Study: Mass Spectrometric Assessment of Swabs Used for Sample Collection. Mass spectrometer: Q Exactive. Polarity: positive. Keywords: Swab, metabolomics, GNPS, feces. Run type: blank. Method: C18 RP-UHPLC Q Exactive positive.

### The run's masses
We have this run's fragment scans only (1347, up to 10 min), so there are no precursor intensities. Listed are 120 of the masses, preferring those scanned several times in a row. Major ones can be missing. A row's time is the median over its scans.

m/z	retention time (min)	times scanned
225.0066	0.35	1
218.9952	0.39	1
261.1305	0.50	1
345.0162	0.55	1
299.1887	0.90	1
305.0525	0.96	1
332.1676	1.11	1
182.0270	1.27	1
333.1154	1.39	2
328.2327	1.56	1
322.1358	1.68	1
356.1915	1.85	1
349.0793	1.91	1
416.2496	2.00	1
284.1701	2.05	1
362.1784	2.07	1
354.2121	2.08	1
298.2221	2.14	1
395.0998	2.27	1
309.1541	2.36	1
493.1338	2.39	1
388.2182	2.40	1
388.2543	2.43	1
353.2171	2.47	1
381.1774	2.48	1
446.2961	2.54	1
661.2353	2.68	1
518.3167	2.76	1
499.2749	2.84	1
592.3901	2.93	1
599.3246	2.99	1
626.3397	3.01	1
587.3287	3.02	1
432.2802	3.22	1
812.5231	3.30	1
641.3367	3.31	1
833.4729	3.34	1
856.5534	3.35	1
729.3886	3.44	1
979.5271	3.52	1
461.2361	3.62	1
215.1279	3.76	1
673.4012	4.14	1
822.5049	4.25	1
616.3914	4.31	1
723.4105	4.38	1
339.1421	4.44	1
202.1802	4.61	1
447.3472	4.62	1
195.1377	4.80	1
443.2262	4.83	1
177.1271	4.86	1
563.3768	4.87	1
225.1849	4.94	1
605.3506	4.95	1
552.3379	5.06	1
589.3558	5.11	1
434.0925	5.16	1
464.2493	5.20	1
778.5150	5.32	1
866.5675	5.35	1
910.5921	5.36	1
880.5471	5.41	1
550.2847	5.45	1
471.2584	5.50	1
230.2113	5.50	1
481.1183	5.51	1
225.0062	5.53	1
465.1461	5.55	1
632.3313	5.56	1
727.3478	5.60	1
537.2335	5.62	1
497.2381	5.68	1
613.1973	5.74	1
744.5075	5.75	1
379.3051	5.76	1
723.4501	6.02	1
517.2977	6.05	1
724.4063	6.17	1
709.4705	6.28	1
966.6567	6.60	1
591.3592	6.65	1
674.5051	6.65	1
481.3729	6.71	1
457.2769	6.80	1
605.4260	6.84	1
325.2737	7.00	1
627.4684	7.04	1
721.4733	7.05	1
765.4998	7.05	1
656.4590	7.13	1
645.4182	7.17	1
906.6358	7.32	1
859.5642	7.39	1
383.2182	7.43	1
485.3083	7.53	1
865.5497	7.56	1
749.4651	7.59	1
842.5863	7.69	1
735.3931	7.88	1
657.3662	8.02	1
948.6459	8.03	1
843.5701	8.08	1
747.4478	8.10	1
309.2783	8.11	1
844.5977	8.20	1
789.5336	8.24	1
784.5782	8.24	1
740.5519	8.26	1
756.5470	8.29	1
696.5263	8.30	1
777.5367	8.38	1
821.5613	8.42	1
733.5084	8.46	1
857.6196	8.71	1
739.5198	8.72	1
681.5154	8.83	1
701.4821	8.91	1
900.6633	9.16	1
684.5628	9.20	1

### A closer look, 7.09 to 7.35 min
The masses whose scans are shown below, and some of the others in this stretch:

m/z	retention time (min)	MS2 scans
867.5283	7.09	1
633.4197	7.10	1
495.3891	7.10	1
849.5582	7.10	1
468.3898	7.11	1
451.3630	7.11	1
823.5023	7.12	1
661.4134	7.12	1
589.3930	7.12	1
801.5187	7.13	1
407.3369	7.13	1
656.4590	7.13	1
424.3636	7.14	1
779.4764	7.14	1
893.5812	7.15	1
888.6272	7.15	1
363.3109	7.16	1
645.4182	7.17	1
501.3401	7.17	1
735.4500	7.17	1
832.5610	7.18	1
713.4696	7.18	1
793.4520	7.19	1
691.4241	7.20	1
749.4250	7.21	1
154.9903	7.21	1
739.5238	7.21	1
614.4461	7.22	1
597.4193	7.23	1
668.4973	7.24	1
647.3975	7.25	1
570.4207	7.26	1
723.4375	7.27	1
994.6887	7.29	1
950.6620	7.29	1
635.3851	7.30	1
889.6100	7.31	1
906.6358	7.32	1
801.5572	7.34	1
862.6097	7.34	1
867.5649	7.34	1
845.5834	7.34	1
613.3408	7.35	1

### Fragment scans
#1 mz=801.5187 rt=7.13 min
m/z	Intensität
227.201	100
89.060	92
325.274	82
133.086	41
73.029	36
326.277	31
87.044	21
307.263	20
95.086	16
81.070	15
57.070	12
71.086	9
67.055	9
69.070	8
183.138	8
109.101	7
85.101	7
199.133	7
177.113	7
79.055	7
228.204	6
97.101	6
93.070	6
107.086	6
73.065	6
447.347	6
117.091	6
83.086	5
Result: Low-mass fragments fit 117.091 C6H13O2+, 109.101 C8H13+, 107.086 C8H11+, 97.101 C7H13+, 95.086 C7H11+, 93.070 C7H9+, 89.060 C4H9O2+, 87.044 C4H7O2+, 85.101 C6H13+, 83.086 C6H11+, 81.070 C6H9+, 79.055 C6H7+, 73.065 C4H9O+, 73.029 C3H5O2+, 71.086 C5H11+, 69.070 C5H9+, 67.055 C5H7+, 57.070 C4H9+. No confident formula. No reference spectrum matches.

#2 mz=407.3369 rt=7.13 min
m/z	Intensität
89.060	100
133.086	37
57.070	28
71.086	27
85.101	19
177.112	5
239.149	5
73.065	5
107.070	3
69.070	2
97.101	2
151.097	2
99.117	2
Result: [M+H]+ of Laureth-5 (C22H46O6); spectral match. CCCCCCCCCCCCOCCOCCOCCOCCOCCO The spectrum does not place double bonds or branches. Belongs to Organic oxygen compounds > Organooxygen compounds.
Peaks:
- 239.149 = C10H23O6+
- 151.097 = C6H15O4+
- 99.117 = C7H15+
- 97.101 = C7H13+
- 85.101 = C6H13+
- 73.065 = C4H9O+
- 71.086 = C5H11+
- 69.070 = C5H9+
- 57.070 = C4H9+

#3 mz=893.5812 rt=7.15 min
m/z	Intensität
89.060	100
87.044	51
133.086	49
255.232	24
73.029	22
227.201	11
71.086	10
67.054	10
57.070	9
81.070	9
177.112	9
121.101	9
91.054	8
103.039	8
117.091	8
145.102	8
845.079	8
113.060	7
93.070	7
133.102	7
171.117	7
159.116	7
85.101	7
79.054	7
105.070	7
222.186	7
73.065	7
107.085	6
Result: Low-mass fragments fit 171.117 C13H15+, 121.101 C9H13+, 117.091 C6H13O2+, 113.060 C6H9O2+, 107.085 C8H11+, 105.070 C8H9+, 103.039 C4H7O3+, 93.070 C7H9+, 91.054 C7H7+, 89.060 C4H9O2+, 87.044 C4H7O2+, 85.101 C6H13+, 81.070 C6H9+, 79.054 C6H7+, 73.065 C4H9O+, 73.029 C3H5O2+, 71.086 C5H11+, 67.054 C5H7+, 57.070 C4H9+. No confident formula. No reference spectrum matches.

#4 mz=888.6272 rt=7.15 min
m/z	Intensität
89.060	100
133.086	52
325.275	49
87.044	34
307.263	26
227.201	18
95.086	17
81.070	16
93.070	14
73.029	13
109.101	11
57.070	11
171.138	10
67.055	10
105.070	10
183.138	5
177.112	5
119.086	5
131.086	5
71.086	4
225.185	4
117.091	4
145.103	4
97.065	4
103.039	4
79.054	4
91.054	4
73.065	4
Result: Tentative composition C44H90NO16+. This ion alone may not settle the call. Confidence 0.65.
Peaks:
- 325.275 = C20H37O3+
- 307.263 = C20H35O2+
- 227.201 = C14H27O2+
- 225.185 = C14H25O2+
- 183.138 = C11H19O2+
- 171.138 = C10H19O2+
- 131.086 = C10H11+
- 119.086 = C9H11+
- 117.091 = C6H13O2+
- 109.101 = C8H13+
- 105.070 = C8H9+
- 95.086 = C7H11+
- 93.070 = C7H9+
- 89.060 = C4H9O2+
- 87.044 = C4H7O2+
- 81.070 = C6H9+
- 73.029 = C3H5O2+
- 71.086 = C5H11+
- 67.055 = C5H7+
- 57.070 = C4H9+

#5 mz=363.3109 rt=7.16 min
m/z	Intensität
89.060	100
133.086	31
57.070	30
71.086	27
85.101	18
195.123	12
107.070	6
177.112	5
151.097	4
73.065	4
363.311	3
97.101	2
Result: 3,6,9,12-Tetraoxatetracosan-1-ol, C20H42O5, [M+H]+, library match (level 2). SMILES CCCCCCCCCCCCOCCOCCOCCOCCO Chain, branch and double-bond positions are not determined.
Peaks:
- 363.311 = precursor
- 195.123 = C8H19O5+
- 151.097 = C6H15O4+
- 107.070 = C4H11O3+
- 97.101 = C7H13+
- 85.101 = C6H13+
- 73.065 = C4H9O+
- 71.086 = C5H11+
- 57.070 = C4H9+

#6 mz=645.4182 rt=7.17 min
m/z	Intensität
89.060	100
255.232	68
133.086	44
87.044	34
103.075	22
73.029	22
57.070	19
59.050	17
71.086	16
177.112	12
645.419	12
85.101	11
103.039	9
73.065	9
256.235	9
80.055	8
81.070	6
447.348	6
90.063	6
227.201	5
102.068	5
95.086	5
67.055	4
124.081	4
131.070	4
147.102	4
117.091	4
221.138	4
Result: Low-mass fragments fit 103.075 C5H11O2+, 103.039 C4H7O3+, 89.060 C4H9O2+, 87.044 C4H7O2+, 85.101 C6H13+, 81.070 C6H9+, 73.065 C4H9O+, 73.029 C3H5O2+, 71.086 C5H11+, 59.050 C3H7O+, 57.070 C4H9+. No confident formula. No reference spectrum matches.

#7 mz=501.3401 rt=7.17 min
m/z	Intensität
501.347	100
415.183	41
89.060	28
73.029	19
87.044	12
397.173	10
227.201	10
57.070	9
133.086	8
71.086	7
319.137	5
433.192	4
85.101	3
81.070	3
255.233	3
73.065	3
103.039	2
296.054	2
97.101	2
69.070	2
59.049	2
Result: Low-mass fragments fit 103.039 C4H7O3+, 97.101 C7H13+, 89.060 C4H9O2+, 87.044 C4H7O2+, 85.101 C6H13+, 81.070 C6H9+, 73.065 C4H9O+, 73.029 C3H5O2+, 71.086 C5H11+, 69.070 C5H9+, 57.070 C4H9+. No confident formula. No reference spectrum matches.

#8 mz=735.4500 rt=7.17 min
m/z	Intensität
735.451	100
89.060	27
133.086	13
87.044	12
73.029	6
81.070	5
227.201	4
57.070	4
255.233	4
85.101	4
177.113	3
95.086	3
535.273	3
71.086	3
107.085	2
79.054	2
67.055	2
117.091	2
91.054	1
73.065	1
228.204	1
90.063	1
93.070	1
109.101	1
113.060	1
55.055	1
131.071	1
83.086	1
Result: Tentatively CCCCCCCCCCCC(=O)OCCOCCOCCOCCOCCOCCOCCOCCOCCOCCOCCC(=O)O or a related isomer (C35H68O14, [M+Na]+). This ion alone may not settle the call. Confidence 0.50.
Peaks:
- 735.451 = precursor
- 535.273 = C23H44NaO12+
- 255.233 = C16H31O2+
- 227.201 = C14H27O2+
- 131.071 = C6H11O3+
- 117.091 = C6H13O2+
- 113.060 = C6H9O2+
- 109.101 = C8H13+
- 107.085 = C8H11+
- 95.086 = C7H11+
- 93.070 = C7H9+
- 91.054 = C7H7+
- 89.060 = C4H9O2+
- 87.044 = C4H7O2+
- 85.101 = C6H13+
- 81.070 = C6H9+
- 79.054 = C6H7+
- 73.065 = C4H9O+
- 73.029 = C3H5O2+
- 71.086 = C5H11+
- 67.055 = C5H7+
- 57.070 = C4H9+
- 55.055 = C4H7+

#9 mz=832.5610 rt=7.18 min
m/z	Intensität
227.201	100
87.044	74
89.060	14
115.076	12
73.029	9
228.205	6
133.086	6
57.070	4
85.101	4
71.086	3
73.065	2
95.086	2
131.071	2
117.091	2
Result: Likely formula C40H78O16 ([M+NH4]+, ion C40H82NO16+). Confidence 0.93. Likely class: Fatty Acyls.
Structure candidates for C40H78O16 [M+NH4]+, most likely first:
- CCCCCCCCCCCC(=O)OCCOCCOCCOCCOCCOCCOCCOCCOCCOCCOCCOCCOCCOC(C)=O (in silico) (0.14)
- CCCCCCCCCCCC(=O)OCCOCCOCCOCCOCCOCCOCCOCCOCCOCCOCCOCCOCCC(=O)OC (0.03)
- other (0.83)
Peaks:
- 227.201 = C14H27O2+
- 115.076 = C6H11O2+
- 89.060 = C4H9O2+
- 87.044 = C4H7O2+
- 73.029 = C3H5O2+
- 57.070 = C4H9+

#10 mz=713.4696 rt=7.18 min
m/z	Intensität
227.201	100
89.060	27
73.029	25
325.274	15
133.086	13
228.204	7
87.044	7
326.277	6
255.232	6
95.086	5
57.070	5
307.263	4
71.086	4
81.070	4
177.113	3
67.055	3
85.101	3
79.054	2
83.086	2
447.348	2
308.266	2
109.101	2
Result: Elutes with scan 8, and the two masses fit one molecule, C35H68O14, as [M+Na]+ there and [M+H]+ here. Tentatively CCCCCCCCCCCC(=O)OCCOCCOCCOCCOCCOCCOCCOCCOCCOCCOCCC(=O)O or a related isomer (C35H68O14, [M+H]+). Confidence 0.51.
Structure candidates for C35H68O14 [M+H]+, most likely first:
- CCCCCCCCCCCC(=O)OCCOCCOCCOCCOCCOCCOCCOCCOCCOCCOCCC(=O)O (0.27)
- CCCCCCCCCCCC(=O)OCCOCCOCCOCCOCCOCCOCCOCCOCCOCCOCC(=O)OC (0.04)
- other (0.69)
Peaks:
- 325.274 = C20H37O3+
- 307.263 = C20H35O2+
- 255.232 = C16H31O2+
- 227.201 = C14H27O2+
- 95.086 = C7H11+
- 89.060 = C4H9O2+
- 87.044 = C4H7O2+
- 81.070 = C6H9+
- 73.029 = C3H5O2+
- 71.086 = C5H11+
- 57.070 = C4H9+

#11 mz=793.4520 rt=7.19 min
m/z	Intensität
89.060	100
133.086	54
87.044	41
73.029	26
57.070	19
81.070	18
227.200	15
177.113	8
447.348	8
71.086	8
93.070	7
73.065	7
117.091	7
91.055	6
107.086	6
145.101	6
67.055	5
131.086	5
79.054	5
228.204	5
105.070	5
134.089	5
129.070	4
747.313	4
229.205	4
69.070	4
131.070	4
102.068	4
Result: Low-mass fragments fit 145.101 C11H13+, 131.086 C10H11+, 117.091 C6H13O2+, 107.086 C8H11+, 93.070 C7H9+, 91.055 C7H7+, 89.060 C4H9O2+, 87.044 C4H7O2+, 81.070 C6H9+, 79.054 C6H7+, 73.065 C4H9O+, 73.029 C3H5O2+, 71.086 C5H11+, 67.055 C5H7+, 57.070 C4H9+. No confident formula. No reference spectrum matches.

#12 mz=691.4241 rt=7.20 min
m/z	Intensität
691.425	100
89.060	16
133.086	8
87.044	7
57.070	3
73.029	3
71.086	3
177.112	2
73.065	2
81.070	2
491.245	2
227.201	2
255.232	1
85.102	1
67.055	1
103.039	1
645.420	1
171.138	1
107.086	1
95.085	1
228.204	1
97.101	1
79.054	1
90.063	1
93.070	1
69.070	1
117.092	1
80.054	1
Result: Likely formula C33H64O13 ([M+Na]+, ion C33H64NaO13+). Confidence 0.89. Likely class: Carboxylic acids and derivatives. This ion alone may not settle the call.
Peaks:
- 691.425 = precursor
- 645.420 = C32H62NaO11+
- 491.245 = C21H40NaO11+
- 255.232 = C16H31O2+
- 227.201 = C14H27O2+
- 171.138 = C10H19O2+
- 117.092 = C6H13O2+
- 107.086 = C8H11+
- 103.039 = C4H7O3+
- 97.101 = C7H13+
- 95.085 = C7H11+
- 93.070 = C7H9+
- 89.060 = C4H9O2+
- 87.044 = C4H7O2+
- 85.102 = C6H13+
- 81.070 = C6H9+
- 79.054 = C6H7+
- 73.065 = C4H9O+
- 73.029 = C3H5O2+
- 71.086 = C5H11+
- 69.070 = C5H9+
- 67.055 = C5H7+
- 57.070 = C4H9+

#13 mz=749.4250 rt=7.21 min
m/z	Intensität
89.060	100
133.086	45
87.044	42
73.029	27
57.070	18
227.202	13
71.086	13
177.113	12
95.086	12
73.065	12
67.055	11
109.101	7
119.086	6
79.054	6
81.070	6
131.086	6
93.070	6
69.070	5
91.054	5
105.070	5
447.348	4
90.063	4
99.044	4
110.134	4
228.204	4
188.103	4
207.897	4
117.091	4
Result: Formula candidates: C44H61O10+, score 0.65. Top candidate: [M+H]+ of C44H60O10. Assuming C44H61O10+: fragment formulas: 447.348 C28H47O4+, 227.202 C14H27O2+, 131.086 C10H11+, 119.086 C9H11+, 109.101 C8H13+, 105.070 C8H9+, 99.044 C5H7O2+, 95.086 C7H11+, 93.070 C7H9+, 91.054 C7H7+, 87.044 C4H7O2+, 81.070 C6H9+, 79.054 C6H7+, 73.065 C4H9O+, 73.029 C3H5O2+, 71.086 C5H11+, 69.070 C5H9+, 67.055 C5H7+, 57.070 C4H9+. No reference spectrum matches.

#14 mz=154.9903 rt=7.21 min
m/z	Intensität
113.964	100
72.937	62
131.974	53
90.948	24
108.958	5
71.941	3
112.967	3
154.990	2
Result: Reads as inorganic or metal-containing ion. Confidence 0.80.

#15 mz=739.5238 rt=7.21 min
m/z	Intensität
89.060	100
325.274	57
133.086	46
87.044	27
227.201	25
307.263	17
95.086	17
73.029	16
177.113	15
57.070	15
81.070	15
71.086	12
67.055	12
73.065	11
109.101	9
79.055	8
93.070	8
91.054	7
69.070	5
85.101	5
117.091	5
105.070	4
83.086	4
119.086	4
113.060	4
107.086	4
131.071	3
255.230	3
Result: Low-mass fragments fit 109.101 C8H13+, 95.086 C7H11+, 93.070 C7H9+, 91.054 C7H7+, 89.060 C4H9O2+, 87.044 C4H7O2+, 81.070 C6H9+, 79.055 C6H7+, 73.065 C4H9O+, 73.029 C3H5O2+, 71.086 C5H11+, 67.055 C5H7+, 57.070 C4H9+. Formula candidates: C37H76N2O10P+, score 0.11. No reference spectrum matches.

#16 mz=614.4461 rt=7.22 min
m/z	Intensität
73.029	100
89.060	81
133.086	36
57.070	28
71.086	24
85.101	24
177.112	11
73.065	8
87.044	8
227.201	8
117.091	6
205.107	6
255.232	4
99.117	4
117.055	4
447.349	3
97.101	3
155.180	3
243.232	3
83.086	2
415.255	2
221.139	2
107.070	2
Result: Tentatively CCCCCCCCCCCCOCCOCCOCCOCCOCCOCCOCCOCCOCC(=O)O or a related isomer (C30H60O11, [M+NH4]+). A better scan would help confirm this. Confidence 0.51.
Peaks:
- 227.201 = C14H27O2+
- 205.107 = C9H17O5+
- 117.091 = C6H13O2+
- 89.060 = C4H9O2+
- 87.044 = C4H7O2+
- 85.101 = C6H13+
- 73.065 = C4H9O+
- 73.029 = C3H5O2+
- 71.086 = C5H11+
- 57.070 = C4H9+

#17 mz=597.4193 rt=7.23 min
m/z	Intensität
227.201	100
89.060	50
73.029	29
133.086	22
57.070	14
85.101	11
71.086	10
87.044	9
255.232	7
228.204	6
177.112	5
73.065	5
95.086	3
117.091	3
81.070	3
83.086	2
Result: Elutes with scan 16, and together they fit one molecule, C30H60O11, as [M+NH4]+ there and [M+H]+ here. So this ion is probably C30H61O11+.
Structure candidates for C30H60O11 [M+H]+, most likely first:
- CCCCCCCCCCCC(=O)OCCOCCOCCOCCOCCOCCOCCOCCOCCO (0.28)
- other (0.72)
Peaks:
- 255.232 = C16H31O2+
- 227.201 = C14H27O2+
- 89.060 = C4H9O2+
- 87.044 = C4H7O2+
- 85.101 = C6H13+
- 73.065 = C4H9O+
- 73.029 = C3H5O2+
- 71.086 = C5H11+
- 57.070 = C4H9+

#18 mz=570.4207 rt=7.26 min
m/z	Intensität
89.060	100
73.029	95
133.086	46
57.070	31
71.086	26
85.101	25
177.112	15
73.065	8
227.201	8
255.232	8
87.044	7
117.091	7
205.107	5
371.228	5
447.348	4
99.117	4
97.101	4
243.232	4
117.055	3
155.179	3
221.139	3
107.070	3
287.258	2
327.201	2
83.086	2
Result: Likely formula C28H56O10 ([M+NH4]+, ion C28H60NO10+). Confidence 0.89.
Structure candidates for C28H56O10 [M+NH4]+, most likely first:
- CCCCCCCCCCCC(=O)OCCOCCOCCOCCOCCOCCOCCOCCO (0.25)
- other (0.75)
Peaks:
- 371.228 = C16H35O9+
- 255.232 = C16H31O2+
- 227.201 = C14H27O2+
- 205.107 = C9H17O5+
- 117.091 = C6H13O2+
- 89.060 = C4H9O2+
- 87.044 = C4H7O2+
- 85.101 = C6H13+
- 73.065 = C4H9O+
- 73.029 = C3H5O2+
- 71.086 = C5H11+
- 57.070 = C4H9+

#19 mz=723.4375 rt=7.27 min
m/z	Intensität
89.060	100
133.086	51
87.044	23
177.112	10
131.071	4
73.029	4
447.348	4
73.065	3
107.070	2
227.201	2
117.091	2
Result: [M+H]+ of C32H66O17: HO-PEG16-OH, OCCOCCOCCOCCOCCOCCOCCOCCOCCOCCOCCOCCOCCOCCOCCOCCO, or an isomer much like it. Confidence 0.95. Likely class: Organooxygen compounds.
Structure candidates for C32H66O17 [M+H]+, most likely first:
- HO-PEG16-OH, OCCOCCOCCOCCOCCOCCOCCOCCOCCOCCOCCOCCOCCOCCOCCOCCO (0.47)
- other (0.53)
Peaks:
- 131.071 = C6H11O3+
- 89.060 = C4H9O2+
- 87.044 = C4H7O2+

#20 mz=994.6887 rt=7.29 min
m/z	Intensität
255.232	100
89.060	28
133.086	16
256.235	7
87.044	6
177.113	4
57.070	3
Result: Tentatively CCCCCCCCCCCCCC(=O)OCCOCCOCCOCCOCCOCCOCCOCCOCCOCCOCCOCCOCCOCCOCCOCCOCCO or a related isomer (C48H96O19, [M+NH4]+). Confidence 0.69.
Peaks:
- 255.232 = C16H31O2+
- 89.060 = C4H9O2+
- 87.044 = C4H7O2+

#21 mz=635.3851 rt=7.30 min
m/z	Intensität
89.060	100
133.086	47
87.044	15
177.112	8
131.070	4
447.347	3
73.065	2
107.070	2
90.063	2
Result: Likely HO-PEG14-OH, OCCOCCOCCOCCOCCOCCOCCOCCOCCOCCOCCOCCOCCOCCO or a close isomer (C28H58O15, [M+H]+). Confidence 0.81. Likely class: Organooxygen compounds.
Structure candidates for C28H58O15 [M+H]+, most likely first:
- HO-PEG14-OH, OCCOCCOCCOCCOCCOCCOCCOCCOCCOCCOCCOCCOCCOCCO (0.42)
- other (0.58)
Peaks:
- 89.060 = C4H9O2+
- 87.044 = C4H7O2+

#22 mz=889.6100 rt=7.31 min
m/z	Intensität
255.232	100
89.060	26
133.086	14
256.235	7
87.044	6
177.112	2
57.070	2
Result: Tentatively CCCCCCCCCCCCCC(=O)OCCOCCOCCOCCOCCOCCOCCOCCOCCOCCOCCOCCOCCOCCOCCO or a related isomer (C44H88O17, [M+H]+). Confidence 0.63.
Peaks:
- 255.232 = C16H31O2+
- 89.060 = C4H9O2+
- 87.044 = C4H7O2+

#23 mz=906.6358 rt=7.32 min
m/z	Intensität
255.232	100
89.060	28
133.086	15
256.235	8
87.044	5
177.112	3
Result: Elutes with scan 22, and together they fit one molecule, C44H88O17, as [M+H]+ there and [M+NH4]+ here. Likely CCCCCCCCCCCCCC(=O)OCCOCCOCCOCCOCCOCCOCCOCCOCCOCCOCCOCCOCCOCCOCCO or a close isomer (C44H88O17, [M+NH4]+). Confidence 0.77. Likely class: Fatty Acyls.
Peaks:
- 255.232 = C16H31O2+
- 89.060 = C4H9O2+
- 87.044 = C4H7O2+

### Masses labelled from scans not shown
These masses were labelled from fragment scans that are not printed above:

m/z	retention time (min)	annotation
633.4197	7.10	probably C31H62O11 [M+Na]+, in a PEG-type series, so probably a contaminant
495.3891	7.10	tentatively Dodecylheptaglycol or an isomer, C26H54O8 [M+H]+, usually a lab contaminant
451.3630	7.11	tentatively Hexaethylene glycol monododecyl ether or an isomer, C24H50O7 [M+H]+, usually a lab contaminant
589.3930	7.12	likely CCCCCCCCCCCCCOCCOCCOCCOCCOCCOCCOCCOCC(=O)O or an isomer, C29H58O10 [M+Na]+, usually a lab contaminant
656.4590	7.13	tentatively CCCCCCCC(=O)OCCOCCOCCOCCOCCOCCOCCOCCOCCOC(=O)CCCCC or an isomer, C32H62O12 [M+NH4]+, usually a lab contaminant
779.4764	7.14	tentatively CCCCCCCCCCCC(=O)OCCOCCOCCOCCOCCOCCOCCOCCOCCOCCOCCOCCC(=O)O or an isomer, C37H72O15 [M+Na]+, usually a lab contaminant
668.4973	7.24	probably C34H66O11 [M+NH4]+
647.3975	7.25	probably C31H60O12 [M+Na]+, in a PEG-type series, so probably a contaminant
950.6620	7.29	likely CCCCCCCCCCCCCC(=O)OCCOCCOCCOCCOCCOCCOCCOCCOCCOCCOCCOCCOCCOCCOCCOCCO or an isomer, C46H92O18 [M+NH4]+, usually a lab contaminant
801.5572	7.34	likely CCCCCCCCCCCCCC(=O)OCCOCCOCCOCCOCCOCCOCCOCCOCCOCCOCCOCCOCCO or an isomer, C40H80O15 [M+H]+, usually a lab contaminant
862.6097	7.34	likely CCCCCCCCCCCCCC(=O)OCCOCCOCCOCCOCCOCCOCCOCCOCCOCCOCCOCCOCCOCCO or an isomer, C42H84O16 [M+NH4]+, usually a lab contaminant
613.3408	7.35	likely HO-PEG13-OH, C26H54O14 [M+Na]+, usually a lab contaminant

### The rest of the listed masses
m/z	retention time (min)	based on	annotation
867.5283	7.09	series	likely a PEG-type polymer or detergent, in a series with steps of C2H4O
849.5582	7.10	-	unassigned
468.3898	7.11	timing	probably [M+NH4]+ of the molecule that gives 451.3630 (tentatively Hexaethylene glycol monododecyl ether or an isomer), usually a lab contaminant
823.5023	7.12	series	likely a PEG-type polymer or detergent, in a series with steps of C2H4O
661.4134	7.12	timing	probably [M+Na]+ of the molecule that gives 656.4590 (C32H62O12), usually a lab contaminant
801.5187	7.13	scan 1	unassigned
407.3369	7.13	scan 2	putatively Laureth-5 or an isomer, C22H46O6 [M+H]+, usually a lab contaminant
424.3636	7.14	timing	probably [M+NH4]+ of the molecule that gives 407.3369 (putatively Laureth-5 or an isomer), usually a lab contaminant
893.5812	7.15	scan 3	unassigned
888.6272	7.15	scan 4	tentatively C44H90NO16+
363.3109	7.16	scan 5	putatively 3,6,9,12-Tetraoxatetracosan-1-ol or an isomer, C20H42O5 [M+H]+, usually a lab contaminant
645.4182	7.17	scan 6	unassigned
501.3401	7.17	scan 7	unassigned
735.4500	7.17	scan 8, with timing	probably [M+Na]+ of the molecule that gives 713.4696 (C35H68O14), usually a lab contaminant
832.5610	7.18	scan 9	probably C40H78O16 [M+NH4]+
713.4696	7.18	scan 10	tentatively CCCCCCCCCCCC(=O)OCCOCCOCCOCCOCCOCCOCCOCCOCCOCCOCCC(=O)O or an isomer, C35H68O14 [M+H]+, usually a lab contaminant
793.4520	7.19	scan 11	unassigned
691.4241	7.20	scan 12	probably C33H64O13 [M+Na]+, in a PEG-type series, so probably a contaminant
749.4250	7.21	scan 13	unassigned
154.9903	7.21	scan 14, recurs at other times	probably an inorganic or metal-containing ion (perhaps background, or a peak's tail)
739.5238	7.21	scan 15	unassigned
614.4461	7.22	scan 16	tentatively CCCCCCCCCCCCOCCOCCOCCOCCOCCOCCOCCOCCOCC(=O)O or an isomer, C30H60O11 [M+NH4]+, usually a lab contaminant
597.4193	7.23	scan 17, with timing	probably [M+H]+ of the molecule that gives 614.4461 (tentatively CCCCCCCCCCCCOCCOCCOCCOCCOCCOCCOCCOCCOCC(=O)O or an isomer), usually a lab contaminant
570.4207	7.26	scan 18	probably C28H56O10 [M+NH4]+
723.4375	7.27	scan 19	HO-PEG16-OH or an isomer, C32H66O17 [M+H]+, usually a lab contaminant
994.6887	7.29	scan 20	tentatively CCCCCCCCCCCCCC(=O)OCCOCCOCCOCCOCCOCCOCCOCCOCCOCCOCCOCCOCCOCCOCCOCCOCCO or an isomer, C48H96O19 [M+NH4]+, usually a lab contaminant
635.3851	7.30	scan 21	likely HO-PEG14-OH or an isomer, C28H58O15 [M+H]+, usually a lab contaminant
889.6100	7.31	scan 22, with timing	probably [M+H]+ of the molecule that gives 906.6358 (C44H88O17), usually a lab contaminant
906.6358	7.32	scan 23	likely CCCCCCCCCCCCCC(=O)OCCOCCOCCOCCOCCOCCOCCOCCOCCOCCOCCOCCOCCOCCOCCO or an isomer, C44H88O17 [M+NH4]+, usually a lab contaminant
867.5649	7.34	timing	probably [M+Na]+ of the molecule that gives 862.6097 (C42H84O16), usually a lab contaminant
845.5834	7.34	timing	probably [M+H]+ of the molecule that gives 862.6097 (C42H84O16), usually a lab contaminant

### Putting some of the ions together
- At 7.11 min, 2 masses probably come from one molecule, tentatively Hexaethylene glycol monododecyl ether or an isomer (C24H50O7), usually a lab contaminant: 451.3630 [M+H]+ and 468.3898 [M+NH4]+.
- At 7.13 min, 2 masses probably come from one molecule, putatively Laureth-5 or an isomer (C22H46O6), usually a lab contaminant: 407.3369 [M+H]+ and 424.3636 [M+NH4]+.
- At 7.13 min, 2 masses probably come from one molecule, tentatively CCCCCCCC(=O)OCCOCCOCCOCCOCCOCCOCCOCCOCCOC(=O)CCCCC or an isomer (C32H62O12), usually a lab contaminant: 656.4590 [M+NH4]+ and 661.4134 [M+Na]+.
- At 7.18 min, 2 masses probably come from one molecule, tentatively CCCCCCCCCCCC(=O)OCCOCCOCCOCCOCCOCCOCCOCCOCCOCCOCCC(=O)O or an isomer (C35H68O14), usually a lab contaminant: 713.4696 [M+H]+ and 735.4500 [M+Na]+.
- At 7.22 min, 2 masses probably come from one molecule, tentatively CCCCCCCCCCCCOCCOCCOCCOCCOCCOCCOCCOCCOCC(=O)O or an isomer (C30H60O11), usually a lab contaminant: 614.4461 [M+NH4]+ and 597.4193 [M+H]+.
- At 7.32 min, 2 masses probably come from one molecule, likely CCCCCCCCCCCCCC(=O)OCCOCCOCCOCCOCCOCCOCCOCCOCCOCCOCCOCCOCCOCCOCCO or an isomer (C44H88O17), usually a lab contaminant: 906.6358 [M+NH4]+ and 889.6100 [M+H]+.
- At 7.34 min, 3 masses probably come from one molecule, likely CCCCCCCCCCCCCC(=O)OCCOCCOCCOCCOCCOCCOCCOCCOCCOCCOCCOCCOCCOCCO or an isomer (C42H84O16), usually a lab contaminant: 862.6097 [M+NH4]+, 845.5834 [M+H]+ and 867.5649 [M+Na]+.